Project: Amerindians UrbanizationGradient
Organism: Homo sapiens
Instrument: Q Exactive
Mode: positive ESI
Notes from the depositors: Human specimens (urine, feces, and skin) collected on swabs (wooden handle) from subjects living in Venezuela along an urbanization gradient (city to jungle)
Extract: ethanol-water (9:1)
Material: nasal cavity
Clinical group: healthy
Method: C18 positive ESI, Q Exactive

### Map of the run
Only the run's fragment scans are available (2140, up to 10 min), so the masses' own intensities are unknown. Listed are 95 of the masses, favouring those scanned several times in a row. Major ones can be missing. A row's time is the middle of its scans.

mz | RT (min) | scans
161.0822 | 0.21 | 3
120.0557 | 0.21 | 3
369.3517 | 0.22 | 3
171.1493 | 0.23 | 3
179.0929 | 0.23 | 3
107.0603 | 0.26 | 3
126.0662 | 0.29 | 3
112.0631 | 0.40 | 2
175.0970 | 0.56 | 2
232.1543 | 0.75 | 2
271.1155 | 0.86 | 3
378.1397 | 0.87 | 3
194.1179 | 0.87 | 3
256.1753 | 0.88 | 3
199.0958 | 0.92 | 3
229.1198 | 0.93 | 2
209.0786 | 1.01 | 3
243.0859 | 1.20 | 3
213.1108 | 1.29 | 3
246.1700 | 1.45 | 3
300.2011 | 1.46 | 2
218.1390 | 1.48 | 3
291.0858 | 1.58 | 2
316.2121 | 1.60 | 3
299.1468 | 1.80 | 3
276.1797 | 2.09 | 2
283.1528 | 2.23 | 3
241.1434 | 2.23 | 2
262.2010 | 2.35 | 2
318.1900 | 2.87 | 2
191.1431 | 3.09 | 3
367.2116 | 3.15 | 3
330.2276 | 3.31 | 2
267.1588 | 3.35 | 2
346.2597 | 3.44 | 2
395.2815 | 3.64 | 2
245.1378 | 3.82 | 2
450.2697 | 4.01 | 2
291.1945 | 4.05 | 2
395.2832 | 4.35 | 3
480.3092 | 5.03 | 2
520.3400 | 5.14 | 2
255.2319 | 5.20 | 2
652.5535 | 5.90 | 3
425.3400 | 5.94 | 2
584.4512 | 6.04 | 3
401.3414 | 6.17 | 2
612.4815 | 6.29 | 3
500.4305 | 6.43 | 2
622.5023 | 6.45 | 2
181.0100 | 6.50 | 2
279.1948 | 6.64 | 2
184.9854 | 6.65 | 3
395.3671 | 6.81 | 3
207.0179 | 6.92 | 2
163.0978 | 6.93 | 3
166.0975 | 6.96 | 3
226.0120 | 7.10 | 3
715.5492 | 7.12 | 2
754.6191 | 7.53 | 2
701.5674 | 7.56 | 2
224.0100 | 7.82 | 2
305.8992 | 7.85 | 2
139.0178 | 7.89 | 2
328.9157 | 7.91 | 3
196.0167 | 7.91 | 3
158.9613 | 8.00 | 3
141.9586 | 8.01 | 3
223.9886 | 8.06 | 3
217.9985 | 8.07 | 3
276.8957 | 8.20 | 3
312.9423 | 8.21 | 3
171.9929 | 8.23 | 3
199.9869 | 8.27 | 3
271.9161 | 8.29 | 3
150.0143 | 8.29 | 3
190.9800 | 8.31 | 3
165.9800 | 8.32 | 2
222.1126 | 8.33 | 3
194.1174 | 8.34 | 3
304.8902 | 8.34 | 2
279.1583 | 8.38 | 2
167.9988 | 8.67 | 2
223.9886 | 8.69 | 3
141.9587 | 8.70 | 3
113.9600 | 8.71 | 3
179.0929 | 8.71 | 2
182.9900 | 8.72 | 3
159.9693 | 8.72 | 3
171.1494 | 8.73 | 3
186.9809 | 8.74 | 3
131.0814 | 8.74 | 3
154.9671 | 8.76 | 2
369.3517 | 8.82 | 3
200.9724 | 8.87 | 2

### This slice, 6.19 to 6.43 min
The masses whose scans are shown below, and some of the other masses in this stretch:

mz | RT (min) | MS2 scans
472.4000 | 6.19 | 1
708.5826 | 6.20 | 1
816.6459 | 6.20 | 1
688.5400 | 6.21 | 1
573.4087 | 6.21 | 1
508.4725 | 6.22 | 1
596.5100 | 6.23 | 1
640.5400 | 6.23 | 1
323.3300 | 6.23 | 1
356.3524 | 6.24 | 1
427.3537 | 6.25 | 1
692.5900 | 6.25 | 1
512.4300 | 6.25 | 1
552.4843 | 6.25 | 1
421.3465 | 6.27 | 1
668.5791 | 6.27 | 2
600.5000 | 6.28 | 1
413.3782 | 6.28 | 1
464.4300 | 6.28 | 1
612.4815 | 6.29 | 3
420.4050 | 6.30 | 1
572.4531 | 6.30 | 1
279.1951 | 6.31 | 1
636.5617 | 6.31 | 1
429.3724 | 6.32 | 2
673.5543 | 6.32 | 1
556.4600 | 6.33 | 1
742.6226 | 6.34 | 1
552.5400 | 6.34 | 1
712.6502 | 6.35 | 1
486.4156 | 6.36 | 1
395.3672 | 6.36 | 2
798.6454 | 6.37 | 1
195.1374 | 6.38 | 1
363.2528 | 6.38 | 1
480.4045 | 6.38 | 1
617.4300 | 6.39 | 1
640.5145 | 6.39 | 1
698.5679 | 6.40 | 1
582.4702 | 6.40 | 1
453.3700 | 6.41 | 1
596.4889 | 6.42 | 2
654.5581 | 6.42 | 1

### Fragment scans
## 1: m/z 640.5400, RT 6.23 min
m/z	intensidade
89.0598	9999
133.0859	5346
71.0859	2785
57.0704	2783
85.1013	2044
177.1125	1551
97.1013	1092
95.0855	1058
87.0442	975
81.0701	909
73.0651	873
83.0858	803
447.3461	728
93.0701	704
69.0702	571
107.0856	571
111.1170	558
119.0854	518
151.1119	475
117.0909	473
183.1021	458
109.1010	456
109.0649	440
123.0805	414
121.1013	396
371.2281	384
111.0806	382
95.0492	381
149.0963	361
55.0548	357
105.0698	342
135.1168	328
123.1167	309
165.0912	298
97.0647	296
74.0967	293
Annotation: Tentatively CCCCCCCCCCCCCCCCCCOCCOCCOCCOCCOCCOCCOCCOCCO or a related isomer (C34H70O9, [M+NH4]+). (p = 0.59). Likely class: Organooxygen compounds.
Peaks:
183.1021: C10H15O3+
151.1119: C10H15O+
119.0854: C9H11+
117.0909: C6H13O2+
111.1170: C8H15+
109.1010: C8H13+
109.0649: C7H9O+
107.0856: C8H11+
97.1013: C7H13+
95.0855: C7H11+
93.0701: C7H9+
87.0442: C4H7O2+
85.1013: C6H13+
83.0858: C6H11+
81.0701: C6H9+
73.0651: C4H9O+
71.0859: C5H11+
69.0702: C5H9+
57.0704: C4H9+

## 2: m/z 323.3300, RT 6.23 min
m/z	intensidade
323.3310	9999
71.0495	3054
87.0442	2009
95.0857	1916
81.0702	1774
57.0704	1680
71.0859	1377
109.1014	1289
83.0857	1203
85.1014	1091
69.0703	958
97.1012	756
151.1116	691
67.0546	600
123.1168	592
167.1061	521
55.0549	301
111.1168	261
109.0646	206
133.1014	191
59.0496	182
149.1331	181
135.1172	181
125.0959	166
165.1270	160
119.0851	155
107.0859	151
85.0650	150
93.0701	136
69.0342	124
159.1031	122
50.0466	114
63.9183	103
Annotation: Composition C22H43O+; not identified further. (p = 0.99).
Peaks:
323.3310: C22H43O+ precursor
149.1331: C11H17+
135.1172: C10H15+
123.1168: C9H15+
111.1168: C8H15+
109.1014: C8H13+
107.0859: C8H11+
97.1012: C7H13+
95.0857: C7H11+
93.0701: C7H9+
85.1014: C6H13+
85.0650: C5H9O+
83.0857: C6H11+
81.0702: C6H9+
71.0859: C5H11+
71.0495: C4H7O+
69.0703: C5H9+
69.0342: C4H5O+
67.0546: C5H7+
59.0496: C3H7O+
57.0704: C4H9+
55.0549: C4H7+

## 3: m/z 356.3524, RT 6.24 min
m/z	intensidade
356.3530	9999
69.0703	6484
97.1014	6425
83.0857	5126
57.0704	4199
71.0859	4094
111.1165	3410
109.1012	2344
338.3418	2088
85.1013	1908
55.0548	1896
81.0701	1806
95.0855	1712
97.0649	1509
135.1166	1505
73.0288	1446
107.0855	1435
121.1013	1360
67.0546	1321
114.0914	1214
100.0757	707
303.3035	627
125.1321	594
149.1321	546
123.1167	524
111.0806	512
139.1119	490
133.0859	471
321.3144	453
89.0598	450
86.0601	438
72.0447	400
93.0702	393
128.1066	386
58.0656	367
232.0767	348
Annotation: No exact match. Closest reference: FA 22:1 ([M+H]+ 339.3258), shifted by +17.0265 (+H3N). (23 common, 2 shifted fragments) That gives C22H46NO2+. Likely change: ammonia added, most simply the ammonium adduct of the same compound. The link is tentative.
Peaks:
356.3530: C22H46NO2+ precursor
338.3418: C22H44NO+ loss of H2O
321.3144: C22H41O+ loss of H2O + NH3
303.3035: C22H39+ loss of 2 H2O + NH3
149.1321: C11H17+
139.1119: C9H15O+
135.1166: C10H15+
128.1066: C7H14NO+
125.1321: C9H17+
123.1167: C9H15+
114.0914: C6H12NO+
111.1165: C8H15+
111.0806: C7H11O+
109.1012: C8H13+
107.0855: C8H11+
100.0757: C5H10NO+
97.1014: C7H13+
97.0649: C6H9O+
95.0855: C7H11+
93.0702: C7H9+
85.1013: C6H13+
83.0857: C6H11+
81.0701: C6H9+
71.0859: C5H11+
69.0703: C5H9+
67.0546: C5H7+
57.0704: C4H9+
55.0548: C4H7+

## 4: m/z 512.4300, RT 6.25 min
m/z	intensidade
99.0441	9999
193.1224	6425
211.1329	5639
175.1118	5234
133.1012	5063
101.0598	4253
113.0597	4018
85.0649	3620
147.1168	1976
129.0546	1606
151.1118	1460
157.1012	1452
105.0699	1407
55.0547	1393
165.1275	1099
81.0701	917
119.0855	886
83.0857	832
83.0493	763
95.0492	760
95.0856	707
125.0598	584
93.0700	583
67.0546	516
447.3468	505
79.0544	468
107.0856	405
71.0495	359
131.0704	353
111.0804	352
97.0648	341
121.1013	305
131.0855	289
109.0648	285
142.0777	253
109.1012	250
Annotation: Likely formula C30H54O5 ([M+NH4]+, ion C30H58NO5+). (p = 0.78).
Peaks:
211.1329: C12H19O3+
193.1224: C12H17O2+
175.1118: C12H15O+
165.1275: C11H17O+
157.1012: C12H13+
151.1118: C10H15O+
147.1168: C11H15+
129.0546: C6H9O3+
125.0598: C7H9O2+
119.0855: C9H11+
113.0597: C6H9O2+
107.0856: C8H11+
105.0699: C8H9+
101.0598: C5H9O2+
99.0441: C5H7O2+
95.0856: C7H11+
95.0492: C6H7O+
93.0700: C7H9+
85.0649: C5H9O+
83.0857: C6H11+
83.0493: C5H7O+
81.0701: C6H9+
79.0544: C6H7+
67.0546: C5H7+
55.0547: C4H7+

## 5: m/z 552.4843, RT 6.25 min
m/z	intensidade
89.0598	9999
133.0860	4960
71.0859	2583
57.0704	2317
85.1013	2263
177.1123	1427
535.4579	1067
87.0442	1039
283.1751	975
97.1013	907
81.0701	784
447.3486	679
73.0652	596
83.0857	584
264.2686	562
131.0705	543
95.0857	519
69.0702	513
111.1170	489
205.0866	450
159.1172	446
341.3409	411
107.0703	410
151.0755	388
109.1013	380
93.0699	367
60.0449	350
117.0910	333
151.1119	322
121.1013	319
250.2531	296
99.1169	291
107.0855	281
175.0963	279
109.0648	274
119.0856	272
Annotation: Likely formula C30H62O7 ([M+NH4]+, ion C30H66NO7+). (p = 0.71).
Peaks:
535.4579: C30H63O7+ loss of NH3
283.1751: C12H27O7+
264.2686: C18H34N+
159.1172: C12H15+
131.0705: C6H11O3+
111.1170: C8H15+
107.0703: C4H11O3+
97.1013: C7H13+
95.0857: C7H11+
87.0442: C4H7O2+
85.1013: C6H13+
83.0857: C6H11+
81.0701: C6H9+
73.0652: C4H9O+
71.0859: C5H11+
69.0702: C5H9+
57.0704: C4H9+
Ranked candidates for C30H62O7 [M+NH4]+:
CCCCCCCCCCCCCCCCCCOCCOCCOCCOCCOCCOCCO: 38%
other: 62%

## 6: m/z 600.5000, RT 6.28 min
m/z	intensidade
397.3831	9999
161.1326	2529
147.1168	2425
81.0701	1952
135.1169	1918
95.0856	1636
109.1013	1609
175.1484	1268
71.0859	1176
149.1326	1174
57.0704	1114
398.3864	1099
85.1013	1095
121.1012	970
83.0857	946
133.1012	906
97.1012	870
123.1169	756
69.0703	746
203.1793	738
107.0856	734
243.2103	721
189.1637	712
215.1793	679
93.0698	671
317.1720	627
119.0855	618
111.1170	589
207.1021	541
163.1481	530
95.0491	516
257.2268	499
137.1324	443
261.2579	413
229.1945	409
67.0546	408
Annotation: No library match. Candidate ion formulas, none certain: C38H66NO4+ 0.70. If right, neutral C38H62O4, [M+NH4]+. Assuming C38H66NO4+: peaks explained: 397.3831 C29H49+, 261.2579 C19H33+, 257.2268 C19H29+, 243.2103 C18H27+, 229.1945 C17H25+, 215.1793 C16H23+, 207.1021 C12H15O3+, 203.1793 C15H23+, 189.1637 C14H21+, 175.1484 C13H19+, 163.1481 C12H19+, 161.1326 C12H17+, 149.1326 C11H17+, 147.1168 C11H15+, 137.1324 C10H17+, 135.1169 C10H15+, 123.1169 C9H15+, 119.0855 C9H11+, 111.1170 C8H15+, 109.1013 C8H13+, 107.0856 C8H11+, 97.1012 C7H13+, 95.0856 C7H11+, 95.0491 C6H7O+, 93.0698 C7H9+, 85.1013 C6H13+, 83.0857 C6H11+, 81.0701 C6H9+, 71.0859 C5H11+, 69.0703 C5H9+, 67.0546 C5H7+, 57.0704 C4H9+.

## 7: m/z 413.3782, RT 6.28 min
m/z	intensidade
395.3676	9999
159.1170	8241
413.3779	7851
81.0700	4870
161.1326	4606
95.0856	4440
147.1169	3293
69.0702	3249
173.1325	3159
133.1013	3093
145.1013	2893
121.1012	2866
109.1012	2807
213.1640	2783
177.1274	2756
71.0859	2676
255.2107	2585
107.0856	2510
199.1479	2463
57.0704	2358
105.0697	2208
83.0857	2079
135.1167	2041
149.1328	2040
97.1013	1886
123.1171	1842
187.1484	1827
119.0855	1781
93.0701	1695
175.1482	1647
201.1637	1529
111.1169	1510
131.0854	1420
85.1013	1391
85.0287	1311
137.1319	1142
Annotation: Composition C29H49O+; not identified further. (p = 1.00). Likely class: Steroids and steroid derivatives.
Peaks:
413.3779: C29H49O+ precursor
395.3676: C29H47+ loss of H2O
255.2107: C19H27+
213.1640: C16H21+
201.1637: C15H21+
199.1479: C15H19+
187.1484: C14H19+
177.1274: C12H17O+
175.1482: C13H19+
173.1325: C13H17+
161.1326: C12H17+
159.1170: C12H15+
149.1328: C11H17+
147.1169: C11H15+
145.1013: C11H13+
137.1319: C10H17+
135.1167: C10H15+
131.0854: C10H11+
123.1171: C9H15+
119.0855: C9H11+
111.1169: C8H15+
109.1012: C8H13+
107.0856: C8H11+
105.0697: C8H9+
97.1013: C7H13+
95.0856: C7H11+
93.0701: C7H9+
85.1013: C6H13+
83.0857: C6H11+
81.0700: C6H9+
71.0859: C5H11+
69.0702: C5H9+
57.0704: C4H9+

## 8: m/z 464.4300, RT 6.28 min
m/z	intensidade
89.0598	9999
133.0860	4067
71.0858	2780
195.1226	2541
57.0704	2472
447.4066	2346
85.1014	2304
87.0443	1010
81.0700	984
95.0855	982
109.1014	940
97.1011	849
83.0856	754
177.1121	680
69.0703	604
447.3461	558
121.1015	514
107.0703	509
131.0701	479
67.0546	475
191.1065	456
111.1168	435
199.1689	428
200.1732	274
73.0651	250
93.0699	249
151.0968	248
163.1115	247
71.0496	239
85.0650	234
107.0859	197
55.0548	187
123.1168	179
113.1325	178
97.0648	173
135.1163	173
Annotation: Likely formula C26H54O5 ([M+NH4]+, ion C26H58NO5+). (p = 0.97).
Peaks:
447.4066: C26H55O5+ loss of NH3
199.1689: C12H23O2+
195.1226: C8H19O5+
131.0701: C6H11O3+
111.1168: C8H15+
109.1014: C8H13+
107.0703: C4H11O3+
97.1011: C7H13+
95.0855: C7H11+
87.0443: C4H7O2+
85.1014: C6H13+
83.0856: C6H11+
81.0700: C6H9+
71.0858: C5H11+
69.0703: C5H9+
67.0546: C5H7+
57.0704: C4H9+
Ranked candidates for C26H54O5 [M+NH4]+:
2-[2-[2-(2-octadecoxyethoxy)ethoxy]ethoxy]ethanol, CCCCCCCCCCCCCCCCCCOCCOCCOCCOCCO: 46%
other: 54%

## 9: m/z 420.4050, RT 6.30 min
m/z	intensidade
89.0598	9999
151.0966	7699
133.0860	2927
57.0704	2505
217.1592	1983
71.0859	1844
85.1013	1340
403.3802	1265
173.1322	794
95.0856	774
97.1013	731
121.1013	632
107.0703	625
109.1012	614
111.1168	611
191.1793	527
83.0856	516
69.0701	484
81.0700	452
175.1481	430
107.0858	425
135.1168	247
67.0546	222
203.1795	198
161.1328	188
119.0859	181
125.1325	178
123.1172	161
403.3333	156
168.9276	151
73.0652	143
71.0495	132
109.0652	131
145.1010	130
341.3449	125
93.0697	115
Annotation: Likely formula C24H50O4 ([M+NH4]+, ion C24H54NO4+). (p = 0.96). Likely class: Organooxygen compounds.
Peaks:
403.3802: C24H51O4+ loss of NH3
191.1793: C14H23+
175.1481: C13H19+
151.0966: C6H15O4+
111.1168: C8H15+
109.1012: C8H13+
107.0858: C8H11+
107.0703: C4H11O3+
97.1013: C7H13+
95.0856: C7H11+
85.1013: C6H13+
83.0856: C6H11+
81.0700: C6H9+
71.0859: C5H11+
69.0701: C5H9+
57.0704: C4H9+
Ranked candidates for C24H50O4 [M+NH4]+:
2-[2-(2-octadecoxyethoxy)ethoxy]ethanol, CCCCCCCCCCCCCCCCCCOCCOCCOCCO: 46%
CC(C)CCCCCCCCCCCCCCCOCCOCCOCCO (in silico): 6%
other: 48%

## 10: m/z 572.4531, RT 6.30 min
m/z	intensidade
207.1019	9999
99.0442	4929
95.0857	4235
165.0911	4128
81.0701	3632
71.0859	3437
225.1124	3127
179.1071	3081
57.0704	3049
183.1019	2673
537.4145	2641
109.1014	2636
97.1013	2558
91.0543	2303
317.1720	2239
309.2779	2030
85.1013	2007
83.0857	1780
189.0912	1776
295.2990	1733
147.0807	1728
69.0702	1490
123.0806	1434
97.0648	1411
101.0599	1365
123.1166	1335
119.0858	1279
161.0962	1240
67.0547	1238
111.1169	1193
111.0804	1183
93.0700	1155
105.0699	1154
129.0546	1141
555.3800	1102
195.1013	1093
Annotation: Tentative composition C32H62NO7+. (p = 0.78).
Peaks:
537.4145: C32H57O6+ loss of H2O + NH3
309.2779: C20H37O2+
295.2990: C20H39O+
225.1124: C12H17O4+
207.1019: C12H15O3+
195.1013: C11H15O3+
189.0912: C12H13O2+
183.1019: C10H15O3+
179.1071: C11H15O2+
165.0911: C10H13O2+
161.0962: C11H13O+
147.0807: C10H11O+
129.0546: C6H9O3+
123.1166: C9H15+
119.0858: C9H11+
111.1169: C8H15+
111.0804: C7H11O+
109.1014: C8H13+
105.0699: C8H9+
101.0599: C5H9O2+
99.0442: C5H7O2+
97.1013: C7H13+
97.0648: C6H9O+
95.0857: C7H11+
93.0700: C7H9+
91.0543: C7H7+
85.1013: C6H13+
83.0857: C6H11+
81.0701: C6H9+
71.0859: C5H11+
69.0702: C5H9+
67.0547: C5H7+
57.0704: C4H9+

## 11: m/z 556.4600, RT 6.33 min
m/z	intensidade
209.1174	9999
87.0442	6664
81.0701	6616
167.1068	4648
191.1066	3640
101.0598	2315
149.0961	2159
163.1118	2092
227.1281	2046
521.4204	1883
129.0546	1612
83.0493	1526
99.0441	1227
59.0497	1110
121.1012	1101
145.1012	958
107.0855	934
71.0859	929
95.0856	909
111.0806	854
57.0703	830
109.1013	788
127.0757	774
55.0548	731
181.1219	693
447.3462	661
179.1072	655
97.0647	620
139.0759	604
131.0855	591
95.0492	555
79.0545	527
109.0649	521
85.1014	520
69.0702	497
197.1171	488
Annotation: Likely formula C32H58O6 ([M+NH4]+, ion C32H62NO6+). (p = 0.85).
Peaks:
521.4204: C32H57O5+ loss of H2O + NH3
227.1281: C12H19O4+
209.1174: C12H17O3+
197.1171: C11H17O3+
191.1066: C12H15O2+
181.1219: C11H17O2+
179.1072: C11H15O2+
167.1068: C10H15O2+
163.1118: C11H15O+
149.0961: C10H13O+
145.1012: C11H13+
139.0759: C8H11O2+
131.0855: C10H11+
129.0546: C6H9O3+
127.0757: C7H11O2+
111.0806: C7H11O+
109.1013: C8H13+
109.0649: C7H9O+
107.0855: C8H11+
101.0598: C5H9O2+
99.0441: C5H7O2+
97.0647: C6H9O+
95.0856: C7H11+
95.0492: C6H7O+
87.0442: C4H7O2+
85.1014: C6H13+
83.0493: C5H7O+
81.0701: C6H9+
79.0545: C6H7+
71.0859: C5H11+
69.0702: C5H9+
59.0497: C3H7O+
57.0703: C4H9+
55.0548: C4H7+

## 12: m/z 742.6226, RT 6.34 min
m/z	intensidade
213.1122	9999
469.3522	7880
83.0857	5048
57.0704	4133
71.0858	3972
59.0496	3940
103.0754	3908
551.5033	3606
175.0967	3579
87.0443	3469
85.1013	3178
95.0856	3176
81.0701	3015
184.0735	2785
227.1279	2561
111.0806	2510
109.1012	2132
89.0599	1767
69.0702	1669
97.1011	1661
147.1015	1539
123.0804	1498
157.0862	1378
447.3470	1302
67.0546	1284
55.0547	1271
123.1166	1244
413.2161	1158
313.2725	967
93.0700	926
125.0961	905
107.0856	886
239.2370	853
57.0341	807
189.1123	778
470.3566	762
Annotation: Tentative composition C43H84NO8+.
Peaks:
551.5033: C35H67O4+
469.3522: C27H49O6+
239.2370: C16H31O+
227.1279: C12H19O4+
213.1122: C11H17O4+
189.1123: C9H17O4+
175.0967: C8H15O4+
157.0862: C8H13O3+
147.1015: C7H15O3+
123.1166: C9H15+
111.0806: C7H11O+
109.1012: C8H13+
107.0856: C8H11+
103.0754: C5H11O2+
97.1011: C7H13+
95.0856: C7H11+
93.0700: C7H9+
87.0443: C4H7O2+
85.1013: C6H13+
83.0857: C6H11+
81.0701: C6H9+
71.0858: C5H11+
69.0702: C5H9+
67.0546: C5H7+
59.0496: C3H7O+
57.0704: C4H9+
57.0341: C3H5O+
55.0547: C4H7+

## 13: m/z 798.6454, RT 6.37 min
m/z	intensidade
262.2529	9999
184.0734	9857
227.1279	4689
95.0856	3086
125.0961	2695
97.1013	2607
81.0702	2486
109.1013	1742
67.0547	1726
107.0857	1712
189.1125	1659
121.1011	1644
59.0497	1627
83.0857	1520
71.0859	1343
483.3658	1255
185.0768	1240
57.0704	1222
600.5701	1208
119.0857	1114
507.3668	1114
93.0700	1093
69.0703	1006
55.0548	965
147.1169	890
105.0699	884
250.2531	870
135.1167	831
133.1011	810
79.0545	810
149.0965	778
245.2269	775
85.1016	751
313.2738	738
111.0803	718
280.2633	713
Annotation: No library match. Formula: undetermined. Fragments with one fitting formula: 149.0965 C10H13O+, 147.1169 C11H15+, 135.1167 C10H15+, 119.0857 C9H11+, 111.0803 C7H11O+, 109.1013 C8H13+, 107.0857 C8H11+, 105.0699 C8H9+, 97.1013 C7H13+, 95.0856 C7H11+, 93.0700 C7H9+, 85.1016 C6H13+, 83.0857 C6H11+, 81.0702 C6H9+, 79.0545 C6H7+, 71.0859 C5H11+, 69.0703 C5H9+, 67.0547 C5H7+, 59.0497 C3H7O+, 57.0704 C4H9+, 55.0548 C4H7+.

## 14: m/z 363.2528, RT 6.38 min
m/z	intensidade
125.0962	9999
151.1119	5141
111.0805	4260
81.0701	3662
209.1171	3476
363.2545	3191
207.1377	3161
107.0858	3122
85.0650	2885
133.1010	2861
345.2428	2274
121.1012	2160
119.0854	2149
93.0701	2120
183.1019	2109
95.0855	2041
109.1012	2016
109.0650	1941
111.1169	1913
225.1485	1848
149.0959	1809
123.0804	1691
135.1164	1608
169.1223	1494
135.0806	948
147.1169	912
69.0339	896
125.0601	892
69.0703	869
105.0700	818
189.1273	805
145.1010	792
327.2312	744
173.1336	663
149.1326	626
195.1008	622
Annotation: Composition C22H35O4+; not identified further. (p = 1.00).
Peaks:
363.2545: C22H35O4+ precursor
345.2428: C22H33O3+ loss of H2O
327.2312: C22H31O2+ loss of 2 H2O
225.1485: C13H21O3+
209.1171: C12H17O3+
207.1377: C13H19O2+
195.1008: C11H15O3+
189.1273: C13H17O+
183.1019: C10H15O3+
173.1336: C13H17+
169.1223: C10H17O2+
151.1119: C10H15O+
149.1326: C11H17+
149.0959: C10H13O+
147.1169: C11H15+
145.1010: C11H13+
135.1164: C10H15+
135.0806: C9H11O+
125.0601: C7H9O2+
119.0854: C9H11+
111.1169: C8H15+
111.0805: C7H11O+
109.1012: C8H13+
109.0650: C7H9O+
107.0858: C8H11+
105.0700: C8H9+
95.0855: C7H11+
93.0701: C7H9+
85.0650: C5H9O+
81.0701: C6H9+
69.0703: C5H9+
69.0339: C4H5O+

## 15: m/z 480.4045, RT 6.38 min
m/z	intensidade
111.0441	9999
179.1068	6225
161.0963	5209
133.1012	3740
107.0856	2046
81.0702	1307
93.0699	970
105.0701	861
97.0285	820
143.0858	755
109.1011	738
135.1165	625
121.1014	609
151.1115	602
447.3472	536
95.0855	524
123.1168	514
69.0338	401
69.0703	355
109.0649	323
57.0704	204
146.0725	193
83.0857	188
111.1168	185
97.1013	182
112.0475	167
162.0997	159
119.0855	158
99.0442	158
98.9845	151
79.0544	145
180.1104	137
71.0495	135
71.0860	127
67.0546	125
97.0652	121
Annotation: Composition C29H54NO4+; not identified further. (p = 0.98).
Peaks:
179.1068: C11H15O2+
161.0963: C11H13O+
151.1115: C10H15O+
143.0858: C11H11+
135.1165: C10H15+
123.1168: C9H15+
111.0441: C6H7O2+
109.1011: C8H13+
107.0856: C8H11+
105.0701: C8H9+
97.0285: C5H5O2+
95.0855: C7H11+
93.0699: C7H9+
81.0702: C6H9+
69.0338: C4H5O+

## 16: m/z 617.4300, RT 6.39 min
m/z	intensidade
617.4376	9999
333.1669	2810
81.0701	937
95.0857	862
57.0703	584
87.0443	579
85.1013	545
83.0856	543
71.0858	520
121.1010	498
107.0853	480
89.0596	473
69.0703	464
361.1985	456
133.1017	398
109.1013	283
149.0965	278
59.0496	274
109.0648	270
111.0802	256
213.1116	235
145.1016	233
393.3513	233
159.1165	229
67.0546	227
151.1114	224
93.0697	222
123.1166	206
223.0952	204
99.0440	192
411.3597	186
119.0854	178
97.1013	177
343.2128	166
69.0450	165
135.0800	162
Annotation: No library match. Formula: undetermined. Fragments with one fitting formula: 159.1165 C12H15+, 149.0965 C10H13O+, 145.1016 C11H13+, 123.1166 C9H15+, 119.0854 C9H11+, 109.1013 C8H13+, 109.0648 C7H9O+, 107.0853 C8H11+, 99.0440 C5H7O2+, 97.1013 C7H13+, 95.0857 C7H11+, 93.0697 C7H9+, 89.0596 C4H9O2+, 87.0443 C4H7O2+, 85.1013 C6H13+, 83.0856 C6H11+, 81.0701 C6H9+, 71.0858 C5H11+, 69.0703 C5H9+, 69.0450 C3H5N2+, 67.0546 C5H7+, 59.0496 C3H7O+, 57.0703 C4H9+. Commonly read as 89.0596 (polyethylene glycol unit), though other structures fit.

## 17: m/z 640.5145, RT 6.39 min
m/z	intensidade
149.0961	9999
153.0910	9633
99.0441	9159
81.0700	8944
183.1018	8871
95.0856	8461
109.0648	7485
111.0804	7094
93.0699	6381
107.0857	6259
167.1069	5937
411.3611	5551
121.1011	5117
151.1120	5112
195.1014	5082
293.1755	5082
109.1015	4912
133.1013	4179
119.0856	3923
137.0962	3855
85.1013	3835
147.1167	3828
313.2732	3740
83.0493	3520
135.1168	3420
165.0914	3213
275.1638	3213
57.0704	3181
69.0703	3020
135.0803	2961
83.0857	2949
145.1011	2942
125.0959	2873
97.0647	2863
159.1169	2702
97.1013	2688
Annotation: Tentative composition C37H70NO7+. This scan alone may not settle the call. (p = 0.73).
Peaks:
313.2732: C19H37O3+
293.1755: C17H25O4+
275.1638: C17H23O3+
195.1014: C11H15O3+
183.1018: C10H15O3+
167.1069: C10H15O2+
165.0914: C10H13O2+
159.1169: C12H15+
153.0910: C9H13O2+
151.1120: C10H15O+
149.0961: C10H13O+
147.1167: C11H15+
145.1011: C11H13+
137.0962: C9H13O+
135.1168: C10H15+
135.0803: C9H11O+
119.0856: C9H11+
111.0804: C7H11O+
109.1015: C8H13+
109.0648: C7H9O+
107.0857: C8H11+
99.0441: C5H7O2+
97.1013: C7H13+
97.0647: C6H9O+
95.0856: C7H11+
93.0699: C7H9+
85.1013: C6H13+
83.0857: C6H11+
83.0493: C5H7O+
81.0700: C6H9+
69.0703: C5H9+
57.0704: C4H9+

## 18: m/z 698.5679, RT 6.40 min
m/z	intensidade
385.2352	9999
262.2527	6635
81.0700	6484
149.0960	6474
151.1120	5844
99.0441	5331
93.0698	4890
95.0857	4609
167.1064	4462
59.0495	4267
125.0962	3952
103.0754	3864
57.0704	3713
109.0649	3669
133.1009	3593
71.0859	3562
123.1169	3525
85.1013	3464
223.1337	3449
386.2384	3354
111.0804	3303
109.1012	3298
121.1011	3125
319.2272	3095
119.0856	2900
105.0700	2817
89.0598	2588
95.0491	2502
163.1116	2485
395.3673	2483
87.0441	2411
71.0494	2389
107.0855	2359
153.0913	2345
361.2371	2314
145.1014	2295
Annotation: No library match. Candidate ion formulas, none certain: C39H76N3O7+ 0.10. Fragments with one fitting formula: 151.1120 C10H15O+, 149.0960 C10H13O+, 145.1014 C11H13+, 123.1169 C9H15+, 119.0856 C9H11+, 111.0804 C7H11O+, 109.1012 C8H13+, 109.0649 C7H9O+, 107.0855 C8H11+, 105.0700 C8H9+, 103.0754 C5H11O2+, 99.0441 C5H7O2+, 95.0857 C7H11+, 95.0491 C6H7O+, 93.0698 C7H9+, 89.0598 C4H9O2+, 87.0441 C4H7O2+, 85.1013 C6H13+, 81.0700 C6H9+, 71.0859 C5H11+, 71.0494 C4H7O+, 59.0495 C3H7O+, 57.0704 C4H9+. Commonly read as 89.0598 (polyethylene glycol unit), though other structures fit.

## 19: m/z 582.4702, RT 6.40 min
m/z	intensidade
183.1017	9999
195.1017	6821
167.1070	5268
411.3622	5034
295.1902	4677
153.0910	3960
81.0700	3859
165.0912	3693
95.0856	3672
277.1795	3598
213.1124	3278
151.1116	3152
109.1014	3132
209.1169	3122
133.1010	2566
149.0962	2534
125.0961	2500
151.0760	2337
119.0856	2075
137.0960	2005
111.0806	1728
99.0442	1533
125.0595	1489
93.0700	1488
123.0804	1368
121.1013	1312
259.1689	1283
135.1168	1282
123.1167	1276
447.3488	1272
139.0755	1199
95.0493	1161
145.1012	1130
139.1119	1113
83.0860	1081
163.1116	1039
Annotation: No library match. Candidate ion formulas, none certain: C34H64NO6+ 0.20. Fragments with one fitting formula: 151.0760 C9H11O2+, 149.0962 C10H13O+, 145.1012 C11H13+, 139.1119 C9H15O+, 135.1168 C10H15+, 123.1167 C9H15+, 119.0856 C9H11+, 111.0806 C7H11O+, 109.1014 C8H13+, 99.0442 C5H7O2+, 95.0856 C7H11+, 95.0493 C6H7O+, 93.0700 C7H9+, 83.0860 C6H11+, 81.0700 C6H9+.

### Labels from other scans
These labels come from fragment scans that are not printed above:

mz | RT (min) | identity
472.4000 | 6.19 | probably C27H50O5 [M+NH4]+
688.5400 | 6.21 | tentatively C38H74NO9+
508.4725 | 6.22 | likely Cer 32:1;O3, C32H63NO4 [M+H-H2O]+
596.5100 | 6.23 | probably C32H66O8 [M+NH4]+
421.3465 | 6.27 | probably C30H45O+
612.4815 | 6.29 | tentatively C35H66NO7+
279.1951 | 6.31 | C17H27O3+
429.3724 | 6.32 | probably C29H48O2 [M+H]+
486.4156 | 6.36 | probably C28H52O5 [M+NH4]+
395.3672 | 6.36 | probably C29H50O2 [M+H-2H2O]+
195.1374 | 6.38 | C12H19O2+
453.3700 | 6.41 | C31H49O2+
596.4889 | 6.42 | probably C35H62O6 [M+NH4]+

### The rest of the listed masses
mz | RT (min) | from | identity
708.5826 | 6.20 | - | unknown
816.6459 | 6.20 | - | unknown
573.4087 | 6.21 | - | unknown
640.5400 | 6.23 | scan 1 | tentatively CCCCCCCCCCCCCCCCCCOCCOCCOCCOCCOCCOCCOCCOCCO or an isomer, C34H70O9 [M+NH4]+, usually a lab contaminant
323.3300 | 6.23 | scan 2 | C22H43O+
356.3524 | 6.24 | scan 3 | C22H46NO2+
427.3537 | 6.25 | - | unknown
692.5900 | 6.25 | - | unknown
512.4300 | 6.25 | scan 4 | probably C30H54O5 [M+NH4]+
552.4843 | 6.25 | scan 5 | probably C30H62O7 [M+NH4]+
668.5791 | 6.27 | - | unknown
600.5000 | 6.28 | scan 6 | unknown
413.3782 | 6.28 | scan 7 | C29H49O+
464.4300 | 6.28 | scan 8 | probably C26H54O5 [M+NH4]+
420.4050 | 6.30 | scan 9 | probably C24H50O4 [M+NH4]+
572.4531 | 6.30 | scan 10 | tentatively C32H62NO7+
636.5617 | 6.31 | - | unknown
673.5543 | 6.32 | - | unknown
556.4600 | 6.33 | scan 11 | probably C32H58O6 [M+NH4]+
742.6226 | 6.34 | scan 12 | tentatively C43H84NO8+
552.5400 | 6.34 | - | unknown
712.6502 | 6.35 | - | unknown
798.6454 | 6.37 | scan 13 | unknown
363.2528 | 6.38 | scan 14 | C22H35O4+
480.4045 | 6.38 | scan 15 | C29H54NO4+
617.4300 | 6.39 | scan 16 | unknown
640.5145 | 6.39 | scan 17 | tentatively C37H70NO7+
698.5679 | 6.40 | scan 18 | unknown
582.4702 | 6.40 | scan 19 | unknown
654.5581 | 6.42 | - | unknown